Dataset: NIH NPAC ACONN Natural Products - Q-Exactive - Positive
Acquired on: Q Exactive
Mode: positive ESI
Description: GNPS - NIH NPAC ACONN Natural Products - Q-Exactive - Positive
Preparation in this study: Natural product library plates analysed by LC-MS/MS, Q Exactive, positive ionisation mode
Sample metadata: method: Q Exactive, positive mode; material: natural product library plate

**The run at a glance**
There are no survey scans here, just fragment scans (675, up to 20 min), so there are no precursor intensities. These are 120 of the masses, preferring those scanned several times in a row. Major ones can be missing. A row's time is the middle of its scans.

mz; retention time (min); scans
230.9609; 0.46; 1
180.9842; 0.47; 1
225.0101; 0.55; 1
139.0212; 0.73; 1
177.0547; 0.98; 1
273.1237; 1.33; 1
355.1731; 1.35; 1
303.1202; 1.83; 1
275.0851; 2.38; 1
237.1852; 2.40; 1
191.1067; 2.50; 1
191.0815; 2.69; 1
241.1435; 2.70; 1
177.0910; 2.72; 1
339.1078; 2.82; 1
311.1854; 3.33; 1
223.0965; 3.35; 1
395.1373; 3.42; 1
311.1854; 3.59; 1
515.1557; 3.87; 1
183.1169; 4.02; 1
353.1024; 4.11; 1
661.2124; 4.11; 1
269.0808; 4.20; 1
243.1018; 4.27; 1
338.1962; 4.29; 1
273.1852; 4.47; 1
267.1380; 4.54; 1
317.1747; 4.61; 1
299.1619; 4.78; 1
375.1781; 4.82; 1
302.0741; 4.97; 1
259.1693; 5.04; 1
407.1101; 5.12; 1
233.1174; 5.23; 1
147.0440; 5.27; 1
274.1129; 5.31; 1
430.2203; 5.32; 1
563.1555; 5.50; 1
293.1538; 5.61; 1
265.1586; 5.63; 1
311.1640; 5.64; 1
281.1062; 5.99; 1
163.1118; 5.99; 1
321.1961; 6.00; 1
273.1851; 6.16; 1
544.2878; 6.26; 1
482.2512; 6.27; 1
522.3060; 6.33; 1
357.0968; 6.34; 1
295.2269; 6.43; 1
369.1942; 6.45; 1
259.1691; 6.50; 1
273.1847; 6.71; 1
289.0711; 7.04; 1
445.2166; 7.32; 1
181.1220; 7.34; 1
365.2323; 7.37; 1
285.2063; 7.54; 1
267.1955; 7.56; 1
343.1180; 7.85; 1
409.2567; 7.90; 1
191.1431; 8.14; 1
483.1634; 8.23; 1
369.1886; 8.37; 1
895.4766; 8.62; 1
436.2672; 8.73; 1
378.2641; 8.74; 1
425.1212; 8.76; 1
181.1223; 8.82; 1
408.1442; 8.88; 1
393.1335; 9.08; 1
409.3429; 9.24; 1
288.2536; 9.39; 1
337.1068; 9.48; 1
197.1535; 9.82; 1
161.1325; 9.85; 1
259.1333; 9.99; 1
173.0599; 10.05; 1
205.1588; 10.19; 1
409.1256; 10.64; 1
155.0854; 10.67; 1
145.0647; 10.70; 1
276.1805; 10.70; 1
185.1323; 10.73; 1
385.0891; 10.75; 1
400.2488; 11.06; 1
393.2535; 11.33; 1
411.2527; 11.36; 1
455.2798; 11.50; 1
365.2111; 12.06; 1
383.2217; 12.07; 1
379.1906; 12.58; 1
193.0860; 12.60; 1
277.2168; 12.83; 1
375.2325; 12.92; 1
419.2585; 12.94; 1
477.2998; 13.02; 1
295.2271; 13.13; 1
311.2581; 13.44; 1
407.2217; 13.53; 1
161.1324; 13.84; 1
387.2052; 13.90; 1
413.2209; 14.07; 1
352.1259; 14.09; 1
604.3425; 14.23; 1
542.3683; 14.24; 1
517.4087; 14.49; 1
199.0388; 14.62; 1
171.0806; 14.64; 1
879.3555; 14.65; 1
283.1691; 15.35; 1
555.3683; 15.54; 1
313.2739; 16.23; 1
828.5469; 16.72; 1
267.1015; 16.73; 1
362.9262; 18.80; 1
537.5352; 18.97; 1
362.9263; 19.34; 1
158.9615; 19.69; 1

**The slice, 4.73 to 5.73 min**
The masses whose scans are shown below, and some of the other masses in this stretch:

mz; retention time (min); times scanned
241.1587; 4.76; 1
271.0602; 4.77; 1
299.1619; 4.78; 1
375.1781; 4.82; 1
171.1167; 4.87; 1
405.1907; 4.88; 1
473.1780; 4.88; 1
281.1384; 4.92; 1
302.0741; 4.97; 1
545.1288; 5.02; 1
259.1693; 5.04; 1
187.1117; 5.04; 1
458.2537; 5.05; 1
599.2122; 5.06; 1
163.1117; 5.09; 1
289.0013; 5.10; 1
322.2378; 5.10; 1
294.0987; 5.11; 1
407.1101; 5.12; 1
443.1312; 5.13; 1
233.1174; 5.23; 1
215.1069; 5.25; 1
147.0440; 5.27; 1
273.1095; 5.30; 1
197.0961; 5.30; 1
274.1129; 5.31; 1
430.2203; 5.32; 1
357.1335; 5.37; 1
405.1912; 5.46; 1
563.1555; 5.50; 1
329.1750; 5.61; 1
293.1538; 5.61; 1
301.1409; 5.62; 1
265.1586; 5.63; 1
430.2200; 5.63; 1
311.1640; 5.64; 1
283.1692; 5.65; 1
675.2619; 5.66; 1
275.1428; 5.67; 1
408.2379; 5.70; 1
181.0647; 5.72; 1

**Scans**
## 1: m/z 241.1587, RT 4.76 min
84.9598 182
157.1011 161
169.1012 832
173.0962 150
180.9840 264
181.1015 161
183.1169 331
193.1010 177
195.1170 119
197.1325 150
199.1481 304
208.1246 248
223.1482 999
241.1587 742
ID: Composition C17H21O+; not identified further.
Ranked candidates:
CC(=O)C(C)=CC(C)c1ccc(C)cc1C=CCO as [M+H-H2O]+ 0.18
CC(=O)C(C)C(O)C(C)c1ccc(C)cc1C=CCO as [M+H-2H2O]+ 0.11
not listed 0.71
Peak formulas, by exact mass:
157.1011 = C12H13+ (C5H8O lost)
169.1012 = C13H13+ (C4H8O lost)
173.0962 = C12H13O+ (C5H8 lost)
181.1015 = C14H13+ (C3H8O lost)
183.1169 = C14H15+ (C3H6O lost)
193.1010 = C15H13+
195.1170 = C15H15+ (C2H6O lost)
197.1325 = C15H17+ (C2H4O lost)
199.1481 = C15H19+ (C2H2O lost)
208.1246 = C16H16+•
223.1482 = C17H19+ (H2O lost)
241.1587 = C17H21O+ precursor

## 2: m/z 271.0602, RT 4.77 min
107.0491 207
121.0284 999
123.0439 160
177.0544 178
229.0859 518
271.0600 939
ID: Composition C15H11O5+; not identified further.
Peak formulas, by exact mass:
107.0491 = C7H7O+
121.0284 = C7H5O2+
123.0439 = C7H7O2+
271.0600 = C15H11O5+ precursor

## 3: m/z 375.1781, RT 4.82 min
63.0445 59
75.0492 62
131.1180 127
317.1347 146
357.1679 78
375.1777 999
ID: Composition C19H28NaO6+; not identified further.
Peak formulas, by exact mass:
63.0445 = C2H7O2+
317.1347 = C16H22NaO5+ (C3H6O lost)
357.1679 = C19H26NaO5+ (H2O lost)
375.1777 = C19H28NaO6+ precursor

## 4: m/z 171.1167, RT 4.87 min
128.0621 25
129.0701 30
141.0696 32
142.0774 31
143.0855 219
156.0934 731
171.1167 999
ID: Composition C13H15+; not identified further.
Peak formulas, by exact mass:
129.0701 = C10H9+ (C3H6 lost)
141.0696 = C11H9+ (C2H6 lost)
143.0855 = C11H11+ (C2H4 lost)
156.0934 = C12H12+•
171.1167 = C13H15+ precursor

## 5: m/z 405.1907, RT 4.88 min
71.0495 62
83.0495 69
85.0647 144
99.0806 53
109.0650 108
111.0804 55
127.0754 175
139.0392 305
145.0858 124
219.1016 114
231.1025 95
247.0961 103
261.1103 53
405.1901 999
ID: Ion C22H29O7+, likely [M+H]+ of C22H28O7; structure open.
Ranked candidates for C22H28O7 [M+H]+:
COc1cc(=O)oc(C=CC=CC=CC2OC3(C)C(C)OC(C)(C2O)C3O)c1C 0.14
Asteltoxin C, COc1cc(=O)oc(C=CC=CC=CC2OC3OC(C)C(C)(O)C3(C)C2O)c1C 0.07
COc1cc(C=CC=CC=CC2(C)OC3(C)C(C)OC(C)(C2O)C3O)oc(=O)c1 0.05
not listed 0.74
Peak formulas, by exact mass:
71.0495 = C4H7O+
83.0495 = C5H7O+
85.0647 = C5H9O+
99.0806 = C6H11O+
109.0650 = C7H9O+
111.0804 = C7H11O+
127.0754 = C7H11O2+
139.0392 = C7H7O3+
145.0858 = C7H13O3+
219.1016 = C13H15O3+
231.1025 = C14H15O3+
247.0961 = C14H15O4+
405.1901 = C22H29O7+ precursor

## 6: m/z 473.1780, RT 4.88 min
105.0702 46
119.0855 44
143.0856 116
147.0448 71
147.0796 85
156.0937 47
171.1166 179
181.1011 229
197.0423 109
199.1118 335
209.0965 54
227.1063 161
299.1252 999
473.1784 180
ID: Ion C23H30NaO9+, likely [M+Na]+ of C23H30O9; structure open. Likely class: Prenol lipids.
Ranked candidates for C23H30O9 [M+Na]+:
C=CC1(C)CC(OC(=O)C(=C)C(O)COC(C)=O)C(C(=C)C(=O)OC)C(=O)C1C(=C)CO (in silico) 0.13
C#CC1(C)CC(OC(=O)C(=CCOC(C)=O)CO)C(C(=C)C(=O)OC)C(O)C1C(=C)CO (in silico) 0.07
not listed 0.80
Peak formulas, by exact mass:
105.0702 = C8H9+
119.0855 = C9H11+
143.0856 = C11H11+
147.0448 = C9H7O2+
147.0796 = C10H11O+
171.1166 = C13H15+
181.1011 = C14H13+
197.0423 = C7H10NaO5+
199.1118 = C14H15O+
209.0965 = C15H13O+
227.1063 = C15H15O2+
299.1252 = C16H20NaO4+
473.1784 = C23H30NaO9+ precursor

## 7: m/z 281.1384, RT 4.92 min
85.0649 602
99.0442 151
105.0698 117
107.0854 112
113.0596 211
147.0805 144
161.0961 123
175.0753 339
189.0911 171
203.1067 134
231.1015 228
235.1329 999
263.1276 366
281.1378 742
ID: Composition C15H21O5+; not identified further.
Peak formulas, by exact mass:
85.0649 = C5H9O+
99.0442 = C5H7O2+
105.0698 = C8H9+
107.0854 = C8H11+
113.0596 = C6H9O2+
147.0805 = C10H11O+
161.0961 = C11H13O+
175.0753 = C11H11O2+
189.0911 = C12H13O2+ (C3H8O3 lost)
203.1067 = C13H15O2+ (C2H6O3 lost)
231.1015 = C14H15O3+
235.1329 = C14H19O3+ (CH2O2 lost)
263.1276 = C15H19O4+ (H2O lost)
281.1378 = C15H21O5+ precursor

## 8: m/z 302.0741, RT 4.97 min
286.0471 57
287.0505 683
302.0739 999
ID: Tentative composition C16H13O6+. What was isolated is the M+1 isotope of that ion.

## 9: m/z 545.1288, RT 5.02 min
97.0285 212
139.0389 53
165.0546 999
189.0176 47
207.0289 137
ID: Formula candidates: C26H25O13+, score 0.89. If right, neutral C26H24O13, [M+H]+. Assuming C26H25O13+: fragment formulas: 207.0289 C10H7O5+, 165.0546 C9H9O3+, 139.0389 C7H7O3+, 97.0285 C5H5O2+. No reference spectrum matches.

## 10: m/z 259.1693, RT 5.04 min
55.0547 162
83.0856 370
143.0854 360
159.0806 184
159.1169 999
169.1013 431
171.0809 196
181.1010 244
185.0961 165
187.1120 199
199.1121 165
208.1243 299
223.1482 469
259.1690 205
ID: Composition C17H23O2+; not identified further.
Peak formulas, by exact mass:
55.0547 = C4H7+
83.0856 = C6H11+
143.0854 = C11H11+
159.0806 = C11H11O+
159.1169 = C12H15+
169.1013 = C13H13+ (C4H10O2 lost)
171.0809 = C12H11O+ (C5H12O lost)
181.1010 = C14H13+
185.0961 = C13H13O+ (C4H10O lost)
187.1120 = C13H15O+ (C4H8O lost)
199.1121 = C14H15O+ (C3H8O lost)
208.1243 = C16H16+•
223.1482 = C17H19+ (2 H2O lost)
259.1690 = C17H23O2+ precursor

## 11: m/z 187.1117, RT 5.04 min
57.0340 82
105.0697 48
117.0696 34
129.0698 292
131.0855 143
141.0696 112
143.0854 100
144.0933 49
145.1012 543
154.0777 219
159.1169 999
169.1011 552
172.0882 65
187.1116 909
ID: Composition C13H15O+; not identified further.
Peak formulas, by exact mass:
57.0340 = C3H5O+
105.0697 = C8H9+ (C5H6O lost)
129.0698 = C10H9+ (C3H6O lost)
131.0855 = C10H11+ (C3H4O lost)
141.0696 = C11H9+ (C2H6O lost)
143.0854 = C11H11+ (C2H4O lost)
145.1012 = C11H13+ (C2H2O lost)
154.0777 = C12H10+•
159.1169 = C12H15+ (CO lost)
169.1011 = C13H13+ (H2O lost)
187.1116 = C13H15O+ precursor

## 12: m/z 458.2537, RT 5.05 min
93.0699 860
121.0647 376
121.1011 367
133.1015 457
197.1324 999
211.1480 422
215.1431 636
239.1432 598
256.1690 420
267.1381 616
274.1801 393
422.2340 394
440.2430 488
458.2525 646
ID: Tentative composition C26H36NO6+.
Peak formulas, by exact mass:
93.0699 = C7H9+
121.0647 = C8H9O+
121.1011 = C9H13+
133.1015 = C10H13+
197.1324 = C15H17+
211.1480 = C16H19+
215.1431 = C15H19O+
239.1432 = C17H19O+
256.1690 = C17H22NO+
267.1381 = C18H19O2+
274.1801 = C17H24NO2+
422.2340 = C26H32NO4+ (2 H2O lost)
440.2430 = C26H34NO5+ (H2O lost)
458.2525 = C26H36NO6+ precursor

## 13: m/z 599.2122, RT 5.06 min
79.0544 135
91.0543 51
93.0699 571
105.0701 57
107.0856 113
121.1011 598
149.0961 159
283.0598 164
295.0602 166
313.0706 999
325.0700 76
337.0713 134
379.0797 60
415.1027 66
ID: Ion C31H35O12+, likely [M+H]+ of C31H34O12; structure open.
Ranked candidates for C31H34O12 [M+H]+:
C=CC(C)(O)CCC=C(C)C(=O)OCC1OC(c2c(O)cc(O)c3c(=O)cc(-c4ccc(O)cc4)oc23)C(O)C(O)C1O 0.45
C=CC(C)(O)CCC=C(C)C(=O)OCC1OC(c2c(O)cc3oc(-c4ccc(O)cc4)cc(=O)c3c2O)C(O)C(O)C1O 0.10
not listed 0.45
Peak formulas, by exact mass:
79.0544 = C6H7+
91.0543 = C7H7+
93.0699 = C7H9+
105.0701 = C8H9+
107.0856 = C8H11+
121.1011 = C9H13+
149.0961 = C10H13O+
283.0598 = C16H11O5+
295.0602 = C17H11O5+
313.0706 = C17H13O6+
325.0700 = C18H13O6+
337.0713 = C19H13O6+
415.1027 = C21H19O9+

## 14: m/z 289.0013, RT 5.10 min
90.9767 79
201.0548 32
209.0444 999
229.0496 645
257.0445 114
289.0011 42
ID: Tentative composition C10H9O8S+.
Peak formulas, by exact mass:
209.0444 = C10H9O5+ (SO3 lost)
289.0011 = C10H9O8S+ precursor

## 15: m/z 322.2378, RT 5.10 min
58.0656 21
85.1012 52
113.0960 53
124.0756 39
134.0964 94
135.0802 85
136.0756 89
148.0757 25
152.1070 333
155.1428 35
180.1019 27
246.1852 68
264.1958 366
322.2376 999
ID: Composition C19H32NO3+; not identified further.
Ranked candidates for C19H31NO3 [M+H]+:
CCCCCCC1(C)OC(C)(C)OC1C1=CC(=C(C)C)NC1=O 0.20
not listed 0.80
Peak formulas, by exact mass:
58.0656 = C3H8N+
85.1012 = C6H13+
113.0960 = C7H13O+
124.0756 = C7H10NO+
134.0964 = C9H12N+
135.0802 = C9H11O+
136.0756 = C8H10NO+
148.0757 = C9H10NO+
152.1070 = C9H14NO+
155.1428 = C10H19O+
180.1019 = C10H14NO2+
246.1852 = C16H24NO+ (C3H8O2 lost)
264.1958 = C16H26NO2+ (C3H6O lost)
322.2376 = C19H32NO3+ precursor

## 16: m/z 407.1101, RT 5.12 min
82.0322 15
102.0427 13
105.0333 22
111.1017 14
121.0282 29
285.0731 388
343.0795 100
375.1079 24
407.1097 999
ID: Tentative composition C21H20NaO7+.
Peak formulas, by exact mass:
105.0333 = C7H5O+
121.0282 = C7H5O2+
285.0731 = C14H14NaO5+
343.0795 = C16H16NaO7+ (C5H4 lost)
407.1097 = C21H20NaO7+ precursor

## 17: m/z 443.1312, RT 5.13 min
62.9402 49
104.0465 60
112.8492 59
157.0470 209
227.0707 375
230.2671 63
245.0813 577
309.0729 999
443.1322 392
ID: Ion C21H24NaO9+, likely [M+Na]+ of C21H24O9; structure open.
Peak formulas, by exact mass:
157.0470 = C5H10NaO4+
227.0707 = C14H11O3+
245.0813 = C14H13O4+
309.0729 = C16H14NaO5+
443.1322 = C21H24NaO9+ precursor

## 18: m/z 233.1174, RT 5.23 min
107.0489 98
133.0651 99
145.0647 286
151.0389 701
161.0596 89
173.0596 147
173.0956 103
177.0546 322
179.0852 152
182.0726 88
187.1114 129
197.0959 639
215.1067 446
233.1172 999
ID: Composition C14H17O3+; not identified further.
Peak formulas, by exact mass:
107.0489 = C7H7O+
133.0651 = C9H9O+
145.0647 = C10H9O+ (C4H8O2 lost)
151.0389 = C8H7O3+ (C6H10 lost)
161.0596 = C10H9O2+ (C4H8O lost)
173.0596 = C11H9O2+ (C3H8O lost)
173.0956 = C12H13O+ (C2H4O2 lost)
177.0546 = C10H9O3+ (C4H8 lost)
179.0852 = C14H11+ (3 H2O lost)
182.0726 = C13H10O+•
187.1114 = C13H15O+ (CH2O2 lost)
197.0959 = C14H13O+ (2 H2O lost)
215.1067 = C14H15O2+ (H2O lost)
233.1172 = C14H17O3+ precursor

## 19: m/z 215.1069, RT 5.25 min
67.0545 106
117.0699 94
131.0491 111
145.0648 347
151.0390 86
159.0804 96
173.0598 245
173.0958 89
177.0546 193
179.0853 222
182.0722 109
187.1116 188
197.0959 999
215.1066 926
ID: Composition C14H15O2+; not identified further.
Peak formulas, by exact mass:
67.0545 = C5H7+
117.0699 = C9H9+ (C5H6O2 lost)
131.0491 = C9H7O+ (C5H8O lost)
145.0648 = C10H9O+ (C4H6O lost)
159.0804 = C11H11O+ (C3H4O lost)
173.0598 = C11H9O2+ (C3H6 lost)
173.0958 = C12H13O+ (C2H2O lost)
179.0853 = C14H11+ (2 H2O lost)
182.0722 = C13H10O+•
187.1116 = C13H15O+ (CO lost)
197.0959 = C14H13O+ (H2O lost)
215.1066 = C14H15O2+ precursor

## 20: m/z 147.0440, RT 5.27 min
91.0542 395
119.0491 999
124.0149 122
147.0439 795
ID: Composition C9H7O2+; not identified further.
Peak formulas, by exact mass:
91.0542 = C7H7+ (C2O2 lost)
119.0491 = C8H7O+ (CO lost)
147.0439 = C9H7O2+ precursor

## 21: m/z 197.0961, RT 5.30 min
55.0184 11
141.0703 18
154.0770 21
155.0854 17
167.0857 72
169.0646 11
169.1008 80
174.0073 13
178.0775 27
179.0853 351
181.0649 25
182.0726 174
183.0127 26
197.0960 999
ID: Composition C14H13O+; not identified further.
Peak formulas, by exact mass:
141.0703 = C11H9+ (C3H4O lost)
155.0854 = C12H11+ (C2H2O lost)
167.0857 = C13H11+ (CH2O lost)
169.1008 = C13H13+ (CO lost)
179.0853 = C14H11+ (H2O lost)
181.0649 = C13H9O+ (CH4 lost)
182.0726 = C13H10O+•
197.0960 = C14H13O+ precursor

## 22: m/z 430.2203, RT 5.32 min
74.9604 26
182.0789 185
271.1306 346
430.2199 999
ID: Composition C22H33NNaO6+; not identified further.
Peak formulas, by exact mass:
182.0789 = C7H13NNaO3+
271.1306 = C15H20NaO3+
430.2199 = C22H33NNaO6+ precursor

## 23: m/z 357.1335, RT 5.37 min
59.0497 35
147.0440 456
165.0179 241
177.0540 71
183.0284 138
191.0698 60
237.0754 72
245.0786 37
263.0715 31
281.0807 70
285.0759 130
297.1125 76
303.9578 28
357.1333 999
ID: Level 3: C20H20O6 | [M+H]+ | CC(C)(O)C1Oc2cc3c(cc2C1O)C(=O)CC(c1ccc(O)cc1)O3 or isomer.
Peak formulas, by exact mass:
147.0440 = C9H7O2+
165.0179 = C8H5O4+
177.0540 = C10H9O3+
183.0284 = C8H7O5+
191.0698 = C11H11O3+
237.0754 = C12H13O5+
281.0807 = C17H13O4+ (C3H8O2 lost)
285.0759 = C16H13O5+ (C4H8O lost)
297.1125 = C18H17O4+ (C2H4O2 lost)
357.1333 = C20H21O6+ precursor

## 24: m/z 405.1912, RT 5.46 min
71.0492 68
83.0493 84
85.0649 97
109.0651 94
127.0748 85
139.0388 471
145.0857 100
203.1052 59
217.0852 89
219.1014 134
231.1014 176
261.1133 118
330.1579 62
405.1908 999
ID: Ion C22H29O7+, likely [M+H]+ of C22H28O7; structure open.
Ranked candidates for C22H28O7 [M+H]+:
COc1cc(=O)oc(C=CC=CC=CC2OC3(C)C(C)OC(C)(C2O)C3O)c1C 0.14
Asteltoxin C, COc1cc(=O)oc(C=CC=CC=CC2OC3OC(C)C(C)(O)C3(C)C2O)c1C 0.07
COc1cc(C=CC=CC=CC2(C)OC3(C)C(C)OC(C)(C2O)C3O)oc(=O)c1 0.05
not listed 0.74
Peak formulas, by exact mass:
71.0492 = C4H7O+
83.0493 = C5H7O+
85.0649 = C5H9O+
109.0651 = C7H9O+
127.0748 = C7H11O2+
139.0388 = C7H7O3+
145.0857 = C7H13O3+
217.0852 = C13H13O3+
219.1014 = C13H15O3+
231.1014 = C14H15O3+
405.1908 = C22H29O7+ precursor

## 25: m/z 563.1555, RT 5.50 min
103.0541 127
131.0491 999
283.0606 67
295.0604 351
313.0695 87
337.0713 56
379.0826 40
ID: Level 3: related to the [M+H]+ ion of Vitexin 2''-O-p-coumarate, O=C(C=Cc1ccc(O)cc1)OC1C(c2c(O)cc(O)c3c(=O)cc(-c4ccc(O)cc4)oc23)OC(CO)C(O)C1O, with -O (-15.9949 Da). Formula C30H26O11, [M+H]+. The scaffold is a hypothesis.
Peak formulas, by exact mass:
103.0541 = C8H7+
131.0491 = C9H7O+
283.0606 = C16H11O5+
295.0604 = C17H11O5+
313.0695 = C17H13O6+
337.0713 = C19H13O6+
379.0826 = C21H15O7+

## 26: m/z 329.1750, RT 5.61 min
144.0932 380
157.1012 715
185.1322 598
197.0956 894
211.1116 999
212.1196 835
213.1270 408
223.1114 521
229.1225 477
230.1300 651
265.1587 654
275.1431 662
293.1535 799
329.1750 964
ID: Composition C20H25O4+; not identified further.
Peak formulas, by exact mass:
144.0932 = C11H12+•
157.1012 = C12H13+
185.1322 = C14H17+
197.0956 = C14H13O+
211.1116 = C15H15O+
212.1196 = C15H16O+•
213.1270 = C15H17O+
223.1114 = C16H15O+
229.1225 = C15H17O2+
230.1300 = C15H18O2+•
265.1587 = C19H21O+ (CH2O2 + H2O lost)
275.1431 = C20H19O+ (3 H2O lost)
293.1535 = C20H21O2+ (2 H2O lost)
329.1750 = C20H25O4+ precursor

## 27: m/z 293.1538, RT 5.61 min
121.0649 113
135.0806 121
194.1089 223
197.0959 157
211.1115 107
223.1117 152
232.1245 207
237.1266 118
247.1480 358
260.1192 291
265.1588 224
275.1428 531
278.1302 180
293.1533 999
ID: Composition C20H21O2+; not identified further.
Peak formulas, by exact mass:
121.0649 = C8H9O+
135.0806 = C9H11O+
194.1089 = C15H14+•
197.0959 = C14H13O+ (C6H8O lost)
211.1115 = C15H15O+ (C5H6O lost)
223.1117 = C16H15O+ (C4H6O lost)
232.1245 = C18H16+•
237.1266 = C17H17O+ (C3H4O lost)
247.1480 = C19H19+ (CH2O2 lost)
260.1192 = C19H16O+•
265.1588 = C19H21O+ (CO lost)
275.1428 = C20H19O+ (H2O lost)
278.1302 = C19H18O2+•
293.1533 = C20H21O2+ precursor

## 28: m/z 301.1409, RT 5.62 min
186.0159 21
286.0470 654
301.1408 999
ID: Tentative composition C16H22NaO4+.

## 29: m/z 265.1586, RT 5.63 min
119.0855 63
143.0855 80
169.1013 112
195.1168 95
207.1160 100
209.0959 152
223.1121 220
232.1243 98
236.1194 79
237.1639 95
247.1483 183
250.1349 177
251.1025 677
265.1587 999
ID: Tentative composition C19H21O+.
Peak formulas, by exact mass:
119.0855 = C9H11+
143.0855 = C11H11+
169.1013 = C13H13+ (C6H8O lost)
195.1168 = C15H15+ (C4H6O lost)
207.1160 = C16H15+ (C3H6O lost)
209.0959 = C15H13O+ (C4H8 lost)
223.1121 = C16H15O+ (C3H6 lost)
232.1243 = C18H16+•
236.1194 = C17H16O+•
237.1639 = C18H21+ (CO lost)
247.1483 = C19H19+ (H2O lost)
250.1349 = C18H18O+•
265.1587 = C19H21O+ precursor

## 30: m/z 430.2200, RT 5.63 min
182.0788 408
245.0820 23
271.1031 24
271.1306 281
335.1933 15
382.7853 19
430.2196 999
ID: Composition C22H33NNaO6+; not identified further.
Peak formulas, by exact mass:
182.0788 = C7H13NNaO3+
271.1306 = C15H20NaO3+
430.2196 = C22H33NNaO6+ precursor

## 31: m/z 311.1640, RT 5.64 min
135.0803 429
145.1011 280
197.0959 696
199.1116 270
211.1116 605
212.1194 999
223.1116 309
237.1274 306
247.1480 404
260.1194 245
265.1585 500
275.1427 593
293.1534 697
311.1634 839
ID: Composition C20H23O3+; not identified further.
Peak formulas, by exact mass:
135.0803 = C9H11O+
145.1011 = C11H13+
197.0959 = C14H13O+
199.1116 = C14H15O+
211.1116 = C15H15O+
212.1194 = C15H16O+•
223.1116 = C16H15O+ (C4H8O2 lost)
237.1274 = C17H17O+ (C3H6O2 lost)
247.1480 = C19H19+ (CH2O2 + H2O lost)
260.1194 = C19H16O+•
265.1585 = C19H21O+ (CH2O2 lost)
275.1427 = C20H19O+ (2 H2O lost)
293.1534 = C20H21O2+ (H2O lost)
311.1634 = C20H23O3+ precursor

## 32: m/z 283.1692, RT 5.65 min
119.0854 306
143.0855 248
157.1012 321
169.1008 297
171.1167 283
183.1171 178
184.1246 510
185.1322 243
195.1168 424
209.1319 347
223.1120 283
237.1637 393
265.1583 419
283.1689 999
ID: Composition C19H23O2+; not identified further.
Peak formulas, by exact mass:
119.0854 = C9H11+
143.0855 = C11H11+
157.1012 = C12H13+
169.1008 = C13H13+
171.1167 = C13H15+
183.1171 = C14H15+
184.1246 = C14H16+•
185.1322 = C14H17+ (C5H6O2 lost)
195.1168 = C15H15+ (C4H8O2 lost)
209.1319 = C16H17+ (C3H6O2 lost)
223.1120 = C16H15O+ (C3H8O lost)
237.1637 = C18H21+ (CH2O2 lost)
265.1583 = C19H21O+ (H2O lost)
283.1689 = C19H23O2+ precursor

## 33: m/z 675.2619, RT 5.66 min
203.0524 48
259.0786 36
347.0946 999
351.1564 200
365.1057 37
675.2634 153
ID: Ion C32H44NaO14+, likely [M+Na]+ of C32H44O14; structure open.
Peak formulas, by exact mass:
203.0524 = C6H12NaO6+
347.0946 = C12H20NaO10+
351.1564 = C20H24NaO4+
675.2634 = C32H44NaO14+ precursor

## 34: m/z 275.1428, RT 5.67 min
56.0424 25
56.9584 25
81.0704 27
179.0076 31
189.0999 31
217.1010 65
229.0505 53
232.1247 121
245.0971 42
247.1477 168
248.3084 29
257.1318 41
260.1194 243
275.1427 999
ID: Composition C20H19O+; not identified further.
Peak formulas, by exact mass:
81.0704 = C6H9+
217.1010 = C17H13+ (C3H6O lost)
232.1247 = C18H16+•
245.0971 = C18H13O+ (C2H6 lost)
247.1477 = C19H19+ (CO lost)
257.1318 = C20H17+ (H2O lost)
260.1194 = C19H16O+•
275.1427 = C20H19O+ precursor

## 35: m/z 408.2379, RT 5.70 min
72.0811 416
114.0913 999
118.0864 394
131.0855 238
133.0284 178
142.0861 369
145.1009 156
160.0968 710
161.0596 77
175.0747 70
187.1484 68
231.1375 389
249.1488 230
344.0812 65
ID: Ion C22H34NO6+, likely [M+H]+ of C22H33NO6; structure open.
Ranked candidates for C22H33NO6 [M+H]+:
Berkedrimane B, CC(=O)NC(C(=O)OC1CCC(C)(C)C2CC=C3C(=O)OCC3(O)C12C)C(C)C 0.19
Minioluteumide E, CC(=O)NC(C(=O)OC1CC2C(C)(C)CCC(O)C2(C)C2=C1C(=O)OC2)C(C)C 0.03
not listed 0.78
Peak formulas, by exact mass:
72.0811 = C4H10N+
114.0913 = C6H12NO+
118.0864 = C5H12NO2+
131.0855 = C10H11+
133.0284 = C8H5O2+
142.0861 = C7H12NO2+
145.1009 = C11H13+
160.0968 = C7H14NO3+
161.0596 = C10H9O2+
175.0747 = C11H11O2+
187.1484 = C14H19+
231.1375 = C15H19O2+
249.1488 = C15H21O3+

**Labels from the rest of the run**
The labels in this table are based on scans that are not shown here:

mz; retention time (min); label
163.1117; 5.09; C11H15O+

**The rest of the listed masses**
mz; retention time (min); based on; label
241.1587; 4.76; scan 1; C17H21O+
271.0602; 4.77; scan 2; C15H11O5+
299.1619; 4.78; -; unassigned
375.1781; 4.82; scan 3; C19H28NaO6+
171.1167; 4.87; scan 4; C13H15+
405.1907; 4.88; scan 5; probably C22H28O7 [M+H]+
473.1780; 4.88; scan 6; probably C23H30O9 [M+Na]+
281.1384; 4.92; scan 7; C15H21O5+
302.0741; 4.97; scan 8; perhaps an isotope peak of C16H13O6+
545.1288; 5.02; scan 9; unassigned
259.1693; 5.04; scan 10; C17H23O2+
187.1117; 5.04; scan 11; C13H15O+
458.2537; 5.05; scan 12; tentatively C26H36NO6+
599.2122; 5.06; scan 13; probably C31H34O12 [M+H]+
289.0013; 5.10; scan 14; tentatively C10H9O8S+
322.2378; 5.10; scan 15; C19H32NO3+
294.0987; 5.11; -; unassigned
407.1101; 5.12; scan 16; tentatively C21H20NaO7+
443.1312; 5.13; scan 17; probably C21H24O9 [M+Na]+
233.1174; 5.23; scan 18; C14H17O3+
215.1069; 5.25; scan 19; C14H15O2+
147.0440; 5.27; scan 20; C9H7O2+
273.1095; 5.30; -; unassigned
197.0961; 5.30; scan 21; C14H13O+
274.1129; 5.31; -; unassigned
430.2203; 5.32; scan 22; C22H33NNaO6+
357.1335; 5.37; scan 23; tentatively CC(C)(O)C1Oc2cc3c(cc2C1O)C(=O)CC(c1ccc(O)cc1)O3 or an isomer, C20H20O6 [M+H]+
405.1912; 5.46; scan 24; probably C22H28O7 [M+H]+
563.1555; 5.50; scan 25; probably C30H26O11 [M+H]+
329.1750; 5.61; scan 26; C20H25O4+
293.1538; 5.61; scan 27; C20H21O2+
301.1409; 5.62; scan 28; tentatively C16H22NaO4+
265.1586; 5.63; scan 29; tentatively C19H21O+
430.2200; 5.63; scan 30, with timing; probably [M+Na]+ of the molecule that gives 408.2379 (C22H33NO6)
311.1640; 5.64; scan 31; C20H23O3+
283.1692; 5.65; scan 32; C19H23O2+
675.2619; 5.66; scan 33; probably C32H44O14 [M+Na]+
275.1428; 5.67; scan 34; C20H19O+
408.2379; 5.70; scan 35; probably C22H33NO6 [M+H]+
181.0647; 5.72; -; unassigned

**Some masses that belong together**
- At 5.70 min, 2 masses probably come from one molecule, C22H33NO6: 408.2379 [M+H]+ and 430.2200 [M+Na]+.